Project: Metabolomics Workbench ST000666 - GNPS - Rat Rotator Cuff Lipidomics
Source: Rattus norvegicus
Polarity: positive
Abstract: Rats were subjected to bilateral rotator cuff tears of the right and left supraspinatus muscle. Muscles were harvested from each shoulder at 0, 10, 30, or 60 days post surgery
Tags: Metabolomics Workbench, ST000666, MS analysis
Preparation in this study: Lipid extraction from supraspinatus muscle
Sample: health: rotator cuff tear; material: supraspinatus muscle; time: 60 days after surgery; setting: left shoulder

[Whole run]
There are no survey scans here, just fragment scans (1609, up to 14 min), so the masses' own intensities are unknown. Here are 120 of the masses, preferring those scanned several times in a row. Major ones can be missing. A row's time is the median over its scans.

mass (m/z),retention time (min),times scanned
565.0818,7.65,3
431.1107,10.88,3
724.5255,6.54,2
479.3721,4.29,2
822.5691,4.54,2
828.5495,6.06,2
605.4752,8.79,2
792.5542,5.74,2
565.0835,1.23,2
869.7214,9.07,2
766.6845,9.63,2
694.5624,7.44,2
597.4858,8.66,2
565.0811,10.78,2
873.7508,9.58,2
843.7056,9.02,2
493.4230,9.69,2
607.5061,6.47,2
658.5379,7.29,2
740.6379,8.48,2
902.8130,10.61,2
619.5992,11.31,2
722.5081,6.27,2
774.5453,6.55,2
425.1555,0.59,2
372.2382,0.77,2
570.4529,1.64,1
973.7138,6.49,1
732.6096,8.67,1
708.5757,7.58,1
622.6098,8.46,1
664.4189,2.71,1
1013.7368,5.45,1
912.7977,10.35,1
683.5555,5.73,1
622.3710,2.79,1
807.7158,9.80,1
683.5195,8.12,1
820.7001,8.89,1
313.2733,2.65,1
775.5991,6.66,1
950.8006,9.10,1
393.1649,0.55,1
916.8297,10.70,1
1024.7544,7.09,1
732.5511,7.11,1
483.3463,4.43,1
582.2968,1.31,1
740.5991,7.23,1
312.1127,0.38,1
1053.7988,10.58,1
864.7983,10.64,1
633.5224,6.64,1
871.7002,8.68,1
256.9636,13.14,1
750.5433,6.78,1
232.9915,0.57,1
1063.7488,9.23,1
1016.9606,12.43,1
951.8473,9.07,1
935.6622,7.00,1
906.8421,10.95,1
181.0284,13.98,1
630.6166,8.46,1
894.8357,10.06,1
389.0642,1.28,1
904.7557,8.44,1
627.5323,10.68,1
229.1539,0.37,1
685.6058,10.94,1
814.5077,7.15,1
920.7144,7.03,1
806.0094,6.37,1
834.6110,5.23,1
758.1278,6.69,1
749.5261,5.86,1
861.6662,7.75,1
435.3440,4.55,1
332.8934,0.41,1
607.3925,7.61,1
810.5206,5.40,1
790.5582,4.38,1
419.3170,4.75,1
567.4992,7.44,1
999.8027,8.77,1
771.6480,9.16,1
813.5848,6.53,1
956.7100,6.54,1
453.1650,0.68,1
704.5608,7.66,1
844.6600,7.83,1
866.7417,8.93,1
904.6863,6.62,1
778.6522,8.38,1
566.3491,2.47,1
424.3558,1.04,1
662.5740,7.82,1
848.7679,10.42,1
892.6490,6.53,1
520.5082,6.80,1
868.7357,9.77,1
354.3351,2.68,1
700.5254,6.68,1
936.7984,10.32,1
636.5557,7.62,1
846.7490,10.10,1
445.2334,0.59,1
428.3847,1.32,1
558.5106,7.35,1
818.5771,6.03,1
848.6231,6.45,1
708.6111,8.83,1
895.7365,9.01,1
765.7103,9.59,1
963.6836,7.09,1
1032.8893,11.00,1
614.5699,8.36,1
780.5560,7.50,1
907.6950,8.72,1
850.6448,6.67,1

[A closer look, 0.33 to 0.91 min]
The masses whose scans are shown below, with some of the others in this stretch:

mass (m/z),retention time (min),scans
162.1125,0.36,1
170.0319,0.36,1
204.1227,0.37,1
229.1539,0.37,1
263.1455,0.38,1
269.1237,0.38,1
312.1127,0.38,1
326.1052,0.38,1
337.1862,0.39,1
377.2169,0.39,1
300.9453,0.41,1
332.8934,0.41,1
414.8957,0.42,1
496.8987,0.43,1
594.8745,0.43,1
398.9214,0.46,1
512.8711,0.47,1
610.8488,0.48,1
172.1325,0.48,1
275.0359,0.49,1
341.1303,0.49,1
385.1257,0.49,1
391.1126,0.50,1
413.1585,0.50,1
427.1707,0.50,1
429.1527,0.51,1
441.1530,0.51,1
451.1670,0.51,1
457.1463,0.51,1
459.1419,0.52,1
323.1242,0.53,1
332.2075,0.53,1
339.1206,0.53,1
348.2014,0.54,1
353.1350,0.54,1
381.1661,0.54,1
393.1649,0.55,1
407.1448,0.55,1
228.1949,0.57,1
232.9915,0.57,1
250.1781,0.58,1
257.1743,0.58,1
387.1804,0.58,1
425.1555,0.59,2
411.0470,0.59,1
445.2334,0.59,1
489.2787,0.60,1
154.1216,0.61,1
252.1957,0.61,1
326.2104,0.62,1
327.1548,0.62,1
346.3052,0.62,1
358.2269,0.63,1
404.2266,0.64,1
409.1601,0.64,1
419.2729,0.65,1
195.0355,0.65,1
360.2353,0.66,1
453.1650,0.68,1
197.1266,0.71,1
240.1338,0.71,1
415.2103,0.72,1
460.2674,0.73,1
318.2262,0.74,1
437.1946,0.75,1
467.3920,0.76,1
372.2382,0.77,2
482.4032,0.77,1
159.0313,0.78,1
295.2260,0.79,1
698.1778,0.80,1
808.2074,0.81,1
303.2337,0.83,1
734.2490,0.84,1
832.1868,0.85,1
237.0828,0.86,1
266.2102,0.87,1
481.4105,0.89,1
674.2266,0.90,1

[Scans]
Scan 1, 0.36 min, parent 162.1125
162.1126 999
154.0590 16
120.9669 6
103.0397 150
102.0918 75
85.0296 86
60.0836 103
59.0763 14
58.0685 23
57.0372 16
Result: Ion formula C7H16NO3+; adduct and structure open. Possibly formed in the source.
Annotated peaks: 85.0296: C4H5O2+; 102.0918: C5H12NO+; 103.0397: C4H7O3+; 162.1126: C7H16NO3+ (precursor)

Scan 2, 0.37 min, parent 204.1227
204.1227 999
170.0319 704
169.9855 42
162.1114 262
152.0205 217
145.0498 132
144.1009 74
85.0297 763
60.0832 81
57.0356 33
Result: Ion formula C9H18NO4+; adduct and structure open.
Annotated peaks: 85.0297: C4H5O2+; 144.1009: C7H14NO2+; 145.0498: C6H9O4+; 162.1114: C7H16NO3+; 204.1227: C9H18NO4+ (precursor)

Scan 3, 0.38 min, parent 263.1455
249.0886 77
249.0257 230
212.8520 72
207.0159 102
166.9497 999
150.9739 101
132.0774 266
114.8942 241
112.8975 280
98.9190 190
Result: Ion formula C8H19N6O4+; adduct and structure open. A better scan would help confirm this. Much of the strong signal is not assigned to this ion.

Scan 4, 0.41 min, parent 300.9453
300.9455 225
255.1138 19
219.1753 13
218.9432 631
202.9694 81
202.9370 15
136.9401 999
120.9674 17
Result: Likely inorganic or metal-containing ion.

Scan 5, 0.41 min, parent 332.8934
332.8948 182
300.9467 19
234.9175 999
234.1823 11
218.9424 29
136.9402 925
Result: Likely inorganic or metal-containing ion.

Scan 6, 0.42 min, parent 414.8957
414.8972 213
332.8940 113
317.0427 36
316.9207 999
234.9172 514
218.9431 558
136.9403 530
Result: Likely inorganic or metal-containing ion.

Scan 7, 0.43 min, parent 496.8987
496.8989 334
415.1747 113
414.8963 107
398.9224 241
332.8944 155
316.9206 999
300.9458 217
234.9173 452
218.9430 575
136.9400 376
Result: Likely inorganic or metal-containing ion.

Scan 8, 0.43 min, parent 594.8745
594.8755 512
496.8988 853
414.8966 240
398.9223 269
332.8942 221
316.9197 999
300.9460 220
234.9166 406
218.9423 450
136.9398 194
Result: Likely inorganic or metal-containing ion.

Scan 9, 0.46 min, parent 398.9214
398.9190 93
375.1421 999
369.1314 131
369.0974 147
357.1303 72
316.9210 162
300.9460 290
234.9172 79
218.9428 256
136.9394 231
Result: Likely inorganic or metal-containing ion. A better scan would help confirm this.

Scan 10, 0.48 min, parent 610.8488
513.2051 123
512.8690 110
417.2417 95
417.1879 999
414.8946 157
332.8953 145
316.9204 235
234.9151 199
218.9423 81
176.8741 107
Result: Likely inorganic or metal-containing ion. A better scan would help confirm this.

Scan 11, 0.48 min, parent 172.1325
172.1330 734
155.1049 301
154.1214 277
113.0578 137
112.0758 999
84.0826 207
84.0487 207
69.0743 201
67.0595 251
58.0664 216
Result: Tentative composition C9H18NO2+. This ion alone may not settle the call.

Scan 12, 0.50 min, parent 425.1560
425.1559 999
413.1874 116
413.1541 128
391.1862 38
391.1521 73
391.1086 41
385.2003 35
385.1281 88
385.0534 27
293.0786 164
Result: Tentative composition C22H26NaO7+.

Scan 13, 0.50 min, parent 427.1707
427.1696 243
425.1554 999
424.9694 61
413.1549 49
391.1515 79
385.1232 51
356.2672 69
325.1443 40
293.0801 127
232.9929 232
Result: Tentative composition C22H28NaO7+.

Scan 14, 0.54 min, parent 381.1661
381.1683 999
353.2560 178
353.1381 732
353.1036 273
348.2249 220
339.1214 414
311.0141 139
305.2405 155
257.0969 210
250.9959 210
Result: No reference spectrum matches. No confident formula. Neutral losses: C2H4 to 353.1381, C3H6 to 339.1214.

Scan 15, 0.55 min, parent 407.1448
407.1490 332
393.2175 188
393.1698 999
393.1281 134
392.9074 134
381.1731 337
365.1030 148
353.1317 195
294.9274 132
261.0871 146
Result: Tentative composition C22H24NaO6+. This ion alone may not settle the call. Much of the strong signal is not assigned to this ion.

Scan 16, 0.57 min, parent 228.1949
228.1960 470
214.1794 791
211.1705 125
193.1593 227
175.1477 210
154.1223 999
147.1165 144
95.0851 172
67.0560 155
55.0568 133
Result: C13H26NO2+; most likely C13H25NO2 as [M+H]+. No structure assigned.
Annotated peaks: 95.0851: C7H11+; 147.1165: C11H15+; 154.1223: C9H16NO+; 175.1477: C13H19+; 193.1593: C13H21O+; 211.1705: C13H23O2+; 214.1794: C12H24NO2+; 228.1960: C13H26NO2+ (precursor)

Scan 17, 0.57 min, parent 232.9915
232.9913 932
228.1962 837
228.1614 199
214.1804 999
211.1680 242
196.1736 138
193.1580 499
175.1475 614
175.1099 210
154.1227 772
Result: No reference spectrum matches. No confident formula.

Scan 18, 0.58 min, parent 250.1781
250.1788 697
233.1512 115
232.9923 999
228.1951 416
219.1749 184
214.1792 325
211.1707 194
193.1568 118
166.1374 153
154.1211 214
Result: Comes out with scan 16, and together they fit one molecule, C13H25NO2, as [M+H]+ there and [M+Na]+ here. From this scan alone: Tentative composition C15H24NO2+. A better scan would help confirm this.

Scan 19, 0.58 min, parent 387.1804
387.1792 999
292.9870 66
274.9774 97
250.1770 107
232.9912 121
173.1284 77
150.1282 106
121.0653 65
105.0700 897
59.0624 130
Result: Tentatively Cc1ccc(C2OC3COC(c4ccc(C)cc4)OC3C(C(O)CO)O2)cc1 (C22H26O6, [M+H]+).
Possible structures for C22H26O6 [M+H]+ (probability): Cc1ccc(C2OC3COC(c4ccc(C)cc4)OC3C(C(O)CO)O2)cc1, p=68%; not listed, p=32%
Annotated peaks: 105.0700: C8H9+; 121.0653: C8H9O+; 387.1792: C22H27O6+ (precursor)

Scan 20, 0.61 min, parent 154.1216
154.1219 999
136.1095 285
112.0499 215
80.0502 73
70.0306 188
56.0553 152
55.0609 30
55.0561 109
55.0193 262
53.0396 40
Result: C9H16NO+; most likely C9H15NO as [M+H]+. No structure assigned.

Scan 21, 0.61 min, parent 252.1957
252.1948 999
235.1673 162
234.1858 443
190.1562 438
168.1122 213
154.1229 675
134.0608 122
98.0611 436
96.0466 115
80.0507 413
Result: Ion formula C15H26NO2+; adduct and structure open.
Annotated peaks: 80.0507: C5H6N+; 98.0611: C5H8NO+; 134.0608: C8H8NO+; 154.1229: C9H16NO+; 234.1858: C15H24NO+; 252.1948: C15H26NO2+ (precursor)

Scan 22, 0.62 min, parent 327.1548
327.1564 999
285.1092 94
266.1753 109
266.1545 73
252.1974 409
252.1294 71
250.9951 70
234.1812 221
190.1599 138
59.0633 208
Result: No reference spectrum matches. No confident formula. Neutral losses: C3H6 to 285.1092.

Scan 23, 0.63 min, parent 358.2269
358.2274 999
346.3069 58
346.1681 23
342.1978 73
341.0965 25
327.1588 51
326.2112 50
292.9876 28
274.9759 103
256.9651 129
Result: Tentative composition C24H28N3+.

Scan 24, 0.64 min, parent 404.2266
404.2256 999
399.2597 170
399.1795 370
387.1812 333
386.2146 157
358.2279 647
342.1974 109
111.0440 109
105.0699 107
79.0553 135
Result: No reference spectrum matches. No confident formula. By mass alone: 105.0699 C8H9+, 79.0553 C6H7+.

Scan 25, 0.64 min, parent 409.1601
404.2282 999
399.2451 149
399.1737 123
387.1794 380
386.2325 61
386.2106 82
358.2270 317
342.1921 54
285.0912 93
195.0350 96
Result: Elutes with scan 19, and together they fit one molecule, C22H26O6, as [M+H]+ there and [M+Na]+ here. The ion is then C22H26NaO6+.

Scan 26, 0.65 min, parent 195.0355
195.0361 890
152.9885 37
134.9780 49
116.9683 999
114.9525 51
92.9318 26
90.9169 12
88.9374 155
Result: Likely inorganic or metal-containing ion.

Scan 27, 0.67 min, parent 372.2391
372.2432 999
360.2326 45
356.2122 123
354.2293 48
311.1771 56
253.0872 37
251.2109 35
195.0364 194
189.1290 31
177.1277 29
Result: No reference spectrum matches. No confident formula. Neutral losses: H2O to 354.2293.

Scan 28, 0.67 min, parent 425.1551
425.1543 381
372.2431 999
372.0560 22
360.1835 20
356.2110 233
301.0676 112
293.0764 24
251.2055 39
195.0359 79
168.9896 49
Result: Tentative composition C22H26NaO7+. A better scan would help confirm this. Much of the strong signal is not assigned to this ion.

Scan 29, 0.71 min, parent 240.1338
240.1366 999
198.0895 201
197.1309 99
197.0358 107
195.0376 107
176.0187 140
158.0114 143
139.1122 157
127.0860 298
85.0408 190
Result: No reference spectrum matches. No confident formula. By mass alone: 85.0408 C3H5N2O+.

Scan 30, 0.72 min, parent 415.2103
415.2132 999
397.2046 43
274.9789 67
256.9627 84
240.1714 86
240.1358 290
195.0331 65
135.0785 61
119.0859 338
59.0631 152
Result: Tentative composition C24H31O6+.
Possible structures for C24H30O6 [M+H]+ (probability): Dimethyldibenzylidene sorbitol, Cc1ccc(C2OC3COC(c4ccc(C)c(C)c4)OC3C(C(O)CO)O2)cc1C, p=18%; CCc1ccc(C2OC3COC(c4ccc(CC)cc4)OC3C(C(O)CO)O2)cc1, p=11%; Cc1cc(C)cc(C2OC3COC(c4cc(C)cc(C)c4)OC3C(C(O)CO)O2)c1, p=5%; CCc1cccc(C2OC3COC(c4cccc(CC)c4)OC3C(C(O)CO)O2)c1, p=3%; not listed, p=63%
Annotated peaks: 119.0859: C9H11+; 415.2132: C24H31O6+ (precursor)

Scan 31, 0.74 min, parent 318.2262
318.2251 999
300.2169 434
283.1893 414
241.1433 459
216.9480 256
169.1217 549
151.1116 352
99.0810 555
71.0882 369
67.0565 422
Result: Tentative composition C16H32NO5+.
Annotated peaks: 99.0810: C6H11O+; 151.1116: C10H15O+; 169.1217: C10H17O2+; 241.1433: C13H21O4+; 283.1893: C16H27O4+; 300.2169: C16H30NO4+; 318.2251: C16H32NO5+ (precursor)

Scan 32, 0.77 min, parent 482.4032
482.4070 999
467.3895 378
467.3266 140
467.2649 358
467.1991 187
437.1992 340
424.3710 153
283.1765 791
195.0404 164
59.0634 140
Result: Tentative composition C25H56NO7+. The call may need more than this one scan.

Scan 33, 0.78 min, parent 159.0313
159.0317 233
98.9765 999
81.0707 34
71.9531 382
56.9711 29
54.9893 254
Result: Likely inorganic or metal-containing ion.

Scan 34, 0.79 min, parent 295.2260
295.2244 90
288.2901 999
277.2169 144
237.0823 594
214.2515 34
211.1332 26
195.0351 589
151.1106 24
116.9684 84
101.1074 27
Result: Tentative composition C18H31O3+. Much of the strong signal is not assigned to this ion.

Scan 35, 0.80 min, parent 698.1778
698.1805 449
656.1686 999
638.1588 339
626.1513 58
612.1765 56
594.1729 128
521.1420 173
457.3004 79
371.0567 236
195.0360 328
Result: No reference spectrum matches. No confident formula. Neutral losses: C2H2O to 656.1686, C2H4O2 to 638.1588.

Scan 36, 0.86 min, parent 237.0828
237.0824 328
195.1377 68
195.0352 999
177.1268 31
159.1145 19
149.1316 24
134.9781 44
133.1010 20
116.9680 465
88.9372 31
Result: Likely inorganic or metal-containing ion.

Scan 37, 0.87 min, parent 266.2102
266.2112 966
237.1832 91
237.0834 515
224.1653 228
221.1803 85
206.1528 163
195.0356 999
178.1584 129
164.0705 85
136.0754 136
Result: Ion formula C16H28NO2+; adduct and structure open. A better scan would help confirm this.

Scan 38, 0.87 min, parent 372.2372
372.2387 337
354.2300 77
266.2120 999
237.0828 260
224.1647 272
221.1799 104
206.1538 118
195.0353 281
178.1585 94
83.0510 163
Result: Tentative composition C19H34NO6+.
Annotated peaks: 178.1585: C12H20N+; 206.1538: C13H20NO+; 224.1647: C13H22NO2+; 266.2120: C16H28NO2+; 354.2300: C19H32NO5+; 372.2387: C19H34NO6+ (precursor)

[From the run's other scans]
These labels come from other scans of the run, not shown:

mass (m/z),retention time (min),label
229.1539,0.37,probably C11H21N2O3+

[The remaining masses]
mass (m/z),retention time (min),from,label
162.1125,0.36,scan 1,C7H16NO3+
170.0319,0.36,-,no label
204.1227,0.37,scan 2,C9H18NO4+
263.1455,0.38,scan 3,probably C8H19N6O4+ (the spectrum may be mixed)
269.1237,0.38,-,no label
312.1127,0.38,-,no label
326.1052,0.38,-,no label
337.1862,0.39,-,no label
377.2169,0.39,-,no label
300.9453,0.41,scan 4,probably an inorganic or metal-containing ion
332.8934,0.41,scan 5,probably an inorganic or metal-containing ion
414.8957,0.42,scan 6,probably an inorganic or metal-containing ion
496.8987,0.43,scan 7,probably an inorganic or metal-containing ion
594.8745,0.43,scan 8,probably an inorganic or metal-containing ion
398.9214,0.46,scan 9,probably an inorganic or metal-containing ion
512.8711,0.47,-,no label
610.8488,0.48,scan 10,probably an inorganic or metal-containing ion
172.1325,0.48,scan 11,tentatively C9H18NO2+
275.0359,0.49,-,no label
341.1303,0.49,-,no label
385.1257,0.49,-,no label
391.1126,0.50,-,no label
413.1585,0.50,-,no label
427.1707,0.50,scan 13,tentatively C22H28NaO7+
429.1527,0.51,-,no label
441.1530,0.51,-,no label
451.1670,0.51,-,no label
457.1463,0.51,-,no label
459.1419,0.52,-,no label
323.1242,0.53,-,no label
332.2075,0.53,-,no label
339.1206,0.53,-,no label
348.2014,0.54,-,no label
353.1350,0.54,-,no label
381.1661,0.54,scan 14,no label
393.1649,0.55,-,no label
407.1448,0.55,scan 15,tentatively C22H24NaO6+ (the spectrum may be mixed)
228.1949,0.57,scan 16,probably C13H25NO2 [M+H]+
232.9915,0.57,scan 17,no label
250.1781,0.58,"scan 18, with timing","tentatively C15H24NO2+, though it may just be [M+Na]+ of the molecule that gives 228.1949 (C13H25NO2)"
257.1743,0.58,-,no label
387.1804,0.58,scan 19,"tentatively Cc1ccc(C2OC3COC(c4ccc(C)cc4)OC3C(C(O)CO)O2)cc1, C22H26O6 [M+H]+"
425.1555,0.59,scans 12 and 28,tentatively C22H26NaO7+
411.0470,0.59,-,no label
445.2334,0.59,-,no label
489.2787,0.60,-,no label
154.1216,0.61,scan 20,probably C9H15NO [M+H]+
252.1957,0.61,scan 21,C15H26NO2+
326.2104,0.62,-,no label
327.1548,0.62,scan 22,no label
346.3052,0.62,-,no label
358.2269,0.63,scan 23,tentatively C24H28N3+
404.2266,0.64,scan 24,no label
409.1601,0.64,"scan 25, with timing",probably [M+Na]+ of the molecule that gives 387.1804 (C22H26O6)
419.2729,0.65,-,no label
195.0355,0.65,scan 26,probably an inorganic or metal-containing ion
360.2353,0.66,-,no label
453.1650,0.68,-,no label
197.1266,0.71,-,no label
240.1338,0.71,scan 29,no label
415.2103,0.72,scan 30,tentatively C24H31O6+
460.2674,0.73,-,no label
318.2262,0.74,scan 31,tentatively C16H32NO5+
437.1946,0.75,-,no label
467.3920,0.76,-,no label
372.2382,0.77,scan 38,tentatively C19H34NO6+
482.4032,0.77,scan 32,tentatively C25H56NO7+
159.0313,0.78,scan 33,probably an inorganic or metal-containing ion
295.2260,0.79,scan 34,tentatively C18H31O3+ (the spectrum may be mixed)
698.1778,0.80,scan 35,no label
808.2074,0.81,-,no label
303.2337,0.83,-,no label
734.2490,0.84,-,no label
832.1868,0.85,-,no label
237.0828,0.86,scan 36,probably an inorganic or metal-containing ion
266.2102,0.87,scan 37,probably C16H28NO2+
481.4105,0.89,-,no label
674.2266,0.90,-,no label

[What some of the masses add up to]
- At 0.58 min, 2 masses probably come from one molecule, tentatively Cc1ccc(C2OC3COC(c4ccc(C)cc4)OC3C(C(O)CO)O2)cc1 (C22H26O6): 387.1804 [M+H]+ and 409.1601 [M+Na]+.